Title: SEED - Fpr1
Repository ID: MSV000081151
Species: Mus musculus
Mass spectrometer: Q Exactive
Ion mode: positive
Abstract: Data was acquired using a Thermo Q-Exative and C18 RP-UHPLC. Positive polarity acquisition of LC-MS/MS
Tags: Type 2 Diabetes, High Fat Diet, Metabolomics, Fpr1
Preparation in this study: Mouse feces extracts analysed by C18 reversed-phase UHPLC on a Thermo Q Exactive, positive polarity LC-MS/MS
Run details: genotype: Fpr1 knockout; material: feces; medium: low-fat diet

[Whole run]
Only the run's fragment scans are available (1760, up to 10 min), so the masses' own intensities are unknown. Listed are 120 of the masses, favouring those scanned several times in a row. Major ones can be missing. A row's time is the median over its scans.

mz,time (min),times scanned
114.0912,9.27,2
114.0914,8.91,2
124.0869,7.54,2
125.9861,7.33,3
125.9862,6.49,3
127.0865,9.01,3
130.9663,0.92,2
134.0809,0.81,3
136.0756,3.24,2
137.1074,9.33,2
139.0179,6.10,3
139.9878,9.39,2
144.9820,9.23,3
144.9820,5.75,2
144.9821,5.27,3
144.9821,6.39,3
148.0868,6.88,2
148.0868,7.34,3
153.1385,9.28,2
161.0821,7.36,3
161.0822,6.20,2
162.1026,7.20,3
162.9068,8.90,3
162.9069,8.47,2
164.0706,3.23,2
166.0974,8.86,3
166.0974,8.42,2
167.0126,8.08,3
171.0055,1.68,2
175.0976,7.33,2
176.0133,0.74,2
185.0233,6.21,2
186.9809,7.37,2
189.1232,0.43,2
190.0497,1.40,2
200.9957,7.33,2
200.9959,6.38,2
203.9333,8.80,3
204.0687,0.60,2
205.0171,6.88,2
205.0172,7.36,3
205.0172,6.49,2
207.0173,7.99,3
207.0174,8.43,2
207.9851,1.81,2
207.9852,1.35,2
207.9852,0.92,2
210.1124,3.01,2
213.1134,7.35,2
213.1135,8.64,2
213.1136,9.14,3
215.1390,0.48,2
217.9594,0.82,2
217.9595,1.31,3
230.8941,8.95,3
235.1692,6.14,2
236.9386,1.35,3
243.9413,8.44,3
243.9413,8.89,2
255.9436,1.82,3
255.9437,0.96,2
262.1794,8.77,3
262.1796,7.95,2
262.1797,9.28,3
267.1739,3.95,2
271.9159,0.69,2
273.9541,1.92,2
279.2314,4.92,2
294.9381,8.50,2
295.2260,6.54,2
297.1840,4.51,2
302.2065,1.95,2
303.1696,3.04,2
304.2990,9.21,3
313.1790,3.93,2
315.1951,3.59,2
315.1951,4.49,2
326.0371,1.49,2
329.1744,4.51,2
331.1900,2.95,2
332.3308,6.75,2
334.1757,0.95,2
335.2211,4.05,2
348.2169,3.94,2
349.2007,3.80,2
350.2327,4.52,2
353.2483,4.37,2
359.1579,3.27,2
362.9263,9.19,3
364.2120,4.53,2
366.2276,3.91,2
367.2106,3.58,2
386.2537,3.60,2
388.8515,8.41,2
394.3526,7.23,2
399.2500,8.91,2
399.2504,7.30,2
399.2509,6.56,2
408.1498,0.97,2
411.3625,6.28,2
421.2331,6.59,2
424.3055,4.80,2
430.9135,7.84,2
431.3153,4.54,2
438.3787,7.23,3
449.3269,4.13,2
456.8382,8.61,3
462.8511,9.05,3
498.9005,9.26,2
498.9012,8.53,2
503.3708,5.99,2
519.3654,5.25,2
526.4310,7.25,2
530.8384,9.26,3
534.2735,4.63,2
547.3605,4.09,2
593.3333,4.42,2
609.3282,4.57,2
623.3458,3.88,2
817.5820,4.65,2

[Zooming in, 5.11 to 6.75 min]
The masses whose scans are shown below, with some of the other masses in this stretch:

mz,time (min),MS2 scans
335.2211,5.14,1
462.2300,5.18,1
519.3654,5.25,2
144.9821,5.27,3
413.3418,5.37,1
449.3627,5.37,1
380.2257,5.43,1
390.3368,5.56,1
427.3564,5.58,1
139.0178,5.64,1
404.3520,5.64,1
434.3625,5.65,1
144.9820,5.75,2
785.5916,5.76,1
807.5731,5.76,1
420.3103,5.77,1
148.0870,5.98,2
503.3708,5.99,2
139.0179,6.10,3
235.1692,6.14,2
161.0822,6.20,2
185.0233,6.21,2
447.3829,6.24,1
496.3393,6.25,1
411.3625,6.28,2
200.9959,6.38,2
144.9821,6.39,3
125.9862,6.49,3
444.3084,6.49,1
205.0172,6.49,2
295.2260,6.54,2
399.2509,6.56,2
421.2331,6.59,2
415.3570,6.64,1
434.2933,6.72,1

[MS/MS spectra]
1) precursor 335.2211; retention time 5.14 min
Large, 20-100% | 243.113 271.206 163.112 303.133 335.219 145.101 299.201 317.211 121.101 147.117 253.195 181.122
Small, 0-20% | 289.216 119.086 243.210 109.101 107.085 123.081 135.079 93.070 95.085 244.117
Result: Ion formula C20H31O4+; adduct and structure open.
Peak formulas, by exact mass:
93.070 = C7H9+
95.085 = C7H11+
107.085 = C8H11+
109.101 = C8H13+
119.086 = C9H11+
121.101 = C9H13+
123.081 = C8H11O+
145.101 = C11H13+
147.117 = C11H15+
163.112 = C11H15O+
181.122 = C11H17O2+
243.210 = C18H27+
253.195 = C19H25+
271.206 = C19H27O+
289.216 = C19H29O2+
299.201 = C20H27O2+
317.211 = C20H29O3+
335.219 = C20H31O4+ (precursor)

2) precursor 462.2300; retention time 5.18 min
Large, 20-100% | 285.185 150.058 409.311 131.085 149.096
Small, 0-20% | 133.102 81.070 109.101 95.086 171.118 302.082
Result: By mass alone: 149.096 C10H13O+, 133.102 C10H13+, 131.085 C10H11+, 109.101 C8H13+, 95.086 C7H11+, 81.070 C6H9+.

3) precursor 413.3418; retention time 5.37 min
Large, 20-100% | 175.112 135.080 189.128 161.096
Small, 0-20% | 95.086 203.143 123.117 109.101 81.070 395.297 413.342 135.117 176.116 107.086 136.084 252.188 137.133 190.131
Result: Ion formula C28H45O2+; adduct and structure open. Likely class: Prenol lipids.
Peak formulas, by exact mass:
81.070 = C6H9+
95.086 = C7H11+
109.101 = C8H13+
123.117 = C9H15+
135.080 = C9H11O+
135.117 = C10H15+
161.096 = C11H13O+
175.112 = C12H15O+
189.128 = C13H17O+
203.143 = C14H19O+
413.342 = C28H45O2+ (precursor)

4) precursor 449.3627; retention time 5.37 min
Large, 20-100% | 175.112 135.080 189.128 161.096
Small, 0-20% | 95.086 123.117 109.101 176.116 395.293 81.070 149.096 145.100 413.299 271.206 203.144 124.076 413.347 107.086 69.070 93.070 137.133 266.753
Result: Tentative composition C28H49O4+. Likely class: Prenol lipids.
Peak formulas, by exact mass:
81.070 = C6H9+
95.086 = C7H11+
109.101 = C8H13+
123.117 = C9H15+
135.080 = C9H11O+
161.096 = C11H13O+
175.112 = C12H15O+
189.128 = C13H17O+

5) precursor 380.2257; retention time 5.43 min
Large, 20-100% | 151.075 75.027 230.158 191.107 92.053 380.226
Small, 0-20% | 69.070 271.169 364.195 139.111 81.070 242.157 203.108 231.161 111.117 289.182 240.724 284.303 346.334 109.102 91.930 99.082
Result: Likely formula C21H33NO3S ([M+H]+, ion C21H34NO3S+). Likely class: Benzopyrans.
Structure candidates for C21H33NO3S [M+H]+, most likely first:
CSCCNC(=O)C(C)CCCC1(C)CCc2cc(O)c(C)c(C)c2O1 (in silico) (0.21)
something else (0.79)
Peak formulas, by exact mass:
69.070 = C5H9+
75.027 = C3H7S+
81.070 = C6H9+
92.053 = C3H10NS+
109.102 = C8H13+
111.117 = C8H15+
139.111 = C9H15O+
151.075 = C9H11O2+
191.107 = C12H15O2+
230.158 = C12H24NOS+
242.157 = C13H24NOS+
271.169 = C18H23O2+
364.195 = C20H30NO3S+
380.226 = C21H34NO3S+ (precursor)

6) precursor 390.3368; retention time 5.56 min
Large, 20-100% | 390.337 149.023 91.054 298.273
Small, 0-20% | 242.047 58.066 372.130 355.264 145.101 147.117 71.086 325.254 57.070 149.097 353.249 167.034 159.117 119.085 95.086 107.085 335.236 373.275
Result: Likely formula C25H44NO2 ([M]+, ion C25H44NO2+).
Structure candidates for C25H44NO2 [M]+, most likely first:
C[N+](C)(CCCCCCCCCCCCCCCC(=O)O)Cc1ccccc1 (in silico) (0.17)
COC(=O)CCCCCCCCCCCCCC[N+](C)(C)Cc1ccccc1 (in silico) (0.04)
something else (0.79)
Peak formulas, by exact mass:
57.070 = C4H9+
58.066 = C3H8N+
71.086 = C5H11+
91.054 = C7H7+
95.086 = C7H11+
107.085 = C8H11+
119.085 = C9H11+
145.101 = C11H13+
147.117 = C11H15+
149.097 = C10H13O+
159.117 = C12H15+
298.273 = C18H36NO2+
390.337 = C25H44NO2+ (precursor)

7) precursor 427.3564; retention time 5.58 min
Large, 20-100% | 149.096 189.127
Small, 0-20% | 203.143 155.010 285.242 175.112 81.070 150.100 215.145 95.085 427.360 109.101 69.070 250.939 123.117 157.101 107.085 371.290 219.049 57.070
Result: Likely formula C29H46O2 ([M+H]+, ion C29H47O2+). Likely class: Prenol lipids.
Structure candidates for C29H46O2 [M+H]+, most likely first:
CC(C)=CCCC(C)=CCCC(C)CCCC1(C)CCc2c(C)c(O)c(C)c(C)c2O1 (0.14)
CC(=CCCC1(C)CCc2c(C)cc(C)c(C)c2O1)CCC=C(C)CCCC(C)CO (in silico) (0.09)
something else (0.77)
Peak formulas, by exact mass:
69.070 = C5H9+
81.070 = C6H9+
95.085 = C7H11+
107.085 = C8H11+
109.101 = C8H13+
123.117 = C9H15+
149.096 = C10H13O+
157.101 = C12H13+
175.112 = C12H15O+
189.127 = C13H17O+
203.143 = C14H19O+
427.360 = C29H47O2+ (precursor)

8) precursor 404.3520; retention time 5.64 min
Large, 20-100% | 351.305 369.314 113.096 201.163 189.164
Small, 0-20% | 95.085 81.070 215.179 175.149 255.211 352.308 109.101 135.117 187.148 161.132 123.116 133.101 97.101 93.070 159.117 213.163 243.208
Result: Tentative composition C26H46NO2+. Likely class: Steroids and steroid derivatives.
Structure candidates for C26H42O2 [M+NH4]+, most likely first:
CCC(=O)CCC(C)C1CCC2C3CC=C4CC(O)CCC4(C)C3CCC12C (0.35)
CC(C)C(=O)CCCC1CCC2C3CC=C4CC(O)CCC4(C)C3CCC12C (0.05)
CC(=O)CCC(C)C1CCC2C3CC=C4CC(C)(O)CCC4(C)C3CCC12C (0.05)
something else (0.55)
Peak formulas, by exact mass:
81.070 = C6H9+
93.070 = C7H9+
95.085 = C7H11+
97.101 = C7H13+
109.101 = C8H13+
113.096 = C7H13O+
123.116 = C9H15+
133.101 = C10H13+
135.117 = C10H15+
159.117 = C12H15+
161.132 = C12H17+
175.149 = C13H19+
187.148 = C14H19+
189.164 = C14H21+
201.163 = C15H21+
213.163 = C16H21+
215.179 = C16H23+
351.305 = C26H39+
369.314 = C26H41O+

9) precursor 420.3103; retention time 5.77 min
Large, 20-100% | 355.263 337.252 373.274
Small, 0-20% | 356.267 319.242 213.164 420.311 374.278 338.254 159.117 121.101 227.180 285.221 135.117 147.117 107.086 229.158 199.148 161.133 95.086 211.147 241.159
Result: Ion formula C25H42NO4+; adduct and structure open. Likely class: Steroids and steroid derivatives.
Peak formulas, by exact mass:
121.101 = C9H13+
159.117 = C12H15+
213.164 = C16H21+
227.180 = C17H23+
319.242 = C24H31+
337.252 = C24H33O+
355.263 = C24H35O2+
373.274 = C24H37O3+
420.311 = C25H42NO4+ (precursor)

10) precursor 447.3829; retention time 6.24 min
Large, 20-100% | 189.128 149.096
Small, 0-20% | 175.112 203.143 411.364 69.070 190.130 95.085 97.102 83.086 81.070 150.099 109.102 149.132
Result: Ion formula C29H51O3+; adduct and structure open. Likely class: Prenol lipids.
Peak formulas, by exact mass:
149.096 = C10H13O+
175.112 = C12H15O+
189.128 = C13H17O+
203.143 = C14H19O+
411.364 = C29H47O+

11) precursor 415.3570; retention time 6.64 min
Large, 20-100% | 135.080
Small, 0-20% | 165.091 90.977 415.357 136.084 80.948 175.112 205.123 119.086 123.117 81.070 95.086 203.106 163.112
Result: Ion formula C28H47O2+; adduct and structure open.
Peak formulas, by exact mass:
135.080 = C9H11O+
165.091 = C10H13O2+
175.112 = C12H15O+
415.357 = C28H47O2+ (precursor)

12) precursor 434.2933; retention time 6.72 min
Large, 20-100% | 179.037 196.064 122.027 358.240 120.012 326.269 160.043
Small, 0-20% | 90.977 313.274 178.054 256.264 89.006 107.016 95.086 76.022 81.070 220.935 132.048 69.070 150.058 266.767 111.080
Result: Likely formula C22H43NO5S ([M+H]+, ion C22H44NO5S+). Likely class: Carboxylic acids and derivatives.
Structure candidates for C22H43NO5S [M+H]+, most likely first:
CCCCCCCCCCCCCCCC(=O)NC(CSCC(O)CO)C(=O)O (0.50)
CCCCCCCCCCCCCCCC(=O)NC(CSC(CO)CO)C(=O)O (0.09)
something else (0.41)
Peak formulas, by exact mass:
69.070 = C5H9+
76.022 = C2H6NS+
81.070 = C6H9+
89.006 = C3H5OS+
95.086 = C7H11+
107.016 = C3H7O2S+
111.080 = C7H11O+
120.012 = C3H6NO2S+
122.027 = C3H8NO2S+
132.048 = C5H10NOS+
150.058 = C5H12NO2S+
160.043 = C6H10NO2S+
178.054 = C6H12NO3S+
179.037 = C6H11O4S+
196.064 = C6H14NO4S+
256.264 = C16H34NO+
313.274 = C19H37O3+
326.269 = C19H36NO3+
358.240 = C19H36NO3S+

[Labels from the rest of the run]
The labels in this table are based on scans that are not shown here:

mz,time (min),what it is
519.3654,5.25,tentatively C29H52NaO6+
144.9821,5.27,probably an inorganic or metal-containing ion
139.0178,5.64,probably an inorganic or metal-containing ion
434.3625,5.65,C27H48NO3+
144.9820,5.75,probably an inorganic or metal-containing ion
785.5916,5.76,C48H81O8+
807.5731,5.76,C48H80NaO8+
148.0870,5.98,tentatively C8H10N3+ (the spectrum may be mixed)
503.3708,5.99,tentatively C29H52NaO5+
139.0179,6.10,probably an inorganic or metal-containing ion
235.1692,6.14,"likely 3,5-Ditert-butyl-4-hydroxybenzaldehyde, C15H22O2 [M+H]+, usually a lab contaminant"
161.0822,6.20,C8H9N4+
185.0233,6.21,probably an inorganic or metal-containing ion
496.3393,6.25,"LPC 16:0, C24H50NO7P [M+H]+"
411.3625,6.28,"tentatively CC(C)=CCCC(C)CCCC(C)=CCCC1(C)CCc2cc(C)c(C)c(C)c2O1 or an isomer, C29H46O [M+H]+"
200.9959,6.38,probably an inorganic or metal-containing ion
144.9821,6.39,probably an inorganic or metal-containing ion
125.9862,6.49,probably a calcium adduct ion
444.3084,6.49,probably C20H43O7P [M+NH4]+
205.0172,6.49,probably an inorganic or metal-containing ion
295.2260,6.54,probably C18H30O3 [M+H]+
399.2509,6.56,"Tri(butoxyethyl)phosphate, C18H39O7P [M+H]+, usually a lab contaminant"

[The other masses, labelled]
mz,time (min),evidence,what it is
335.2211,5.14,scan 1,C20H31O4+
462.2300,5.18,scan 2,no label
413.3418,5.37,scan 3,C28H45O2+
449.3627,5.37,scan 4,tentatively C28H49O4+
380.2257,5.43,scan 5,probably C21H33NO3S [M+H]+
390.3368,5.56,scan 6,probably C25H44NO2 [M]+
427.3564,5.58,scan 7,probably C29H46O2 [M+H]+
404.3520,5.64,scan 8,tentatively C26H46NO2+
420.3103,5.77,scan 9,C25H42NO4+
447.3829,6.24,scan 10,C29H51O3+
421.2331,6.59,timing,"probably [M+Na]+ of the molecule that gives 399.2509 (Tri(butoxyethyl)phosphate), usually a lab contaminant"
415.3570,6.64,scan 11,C28H47O2+
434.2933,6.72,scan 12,probably C22H43NO5S [M+H]+

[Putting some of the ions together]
- At 6.56 min, 2 masses probably come from one molecule, Tri(butoxyethyl)phosphate (C18H39O7P), usually a lab contaminant: 399.2509 [M+H]+ and 421.2331 [M+Na]+.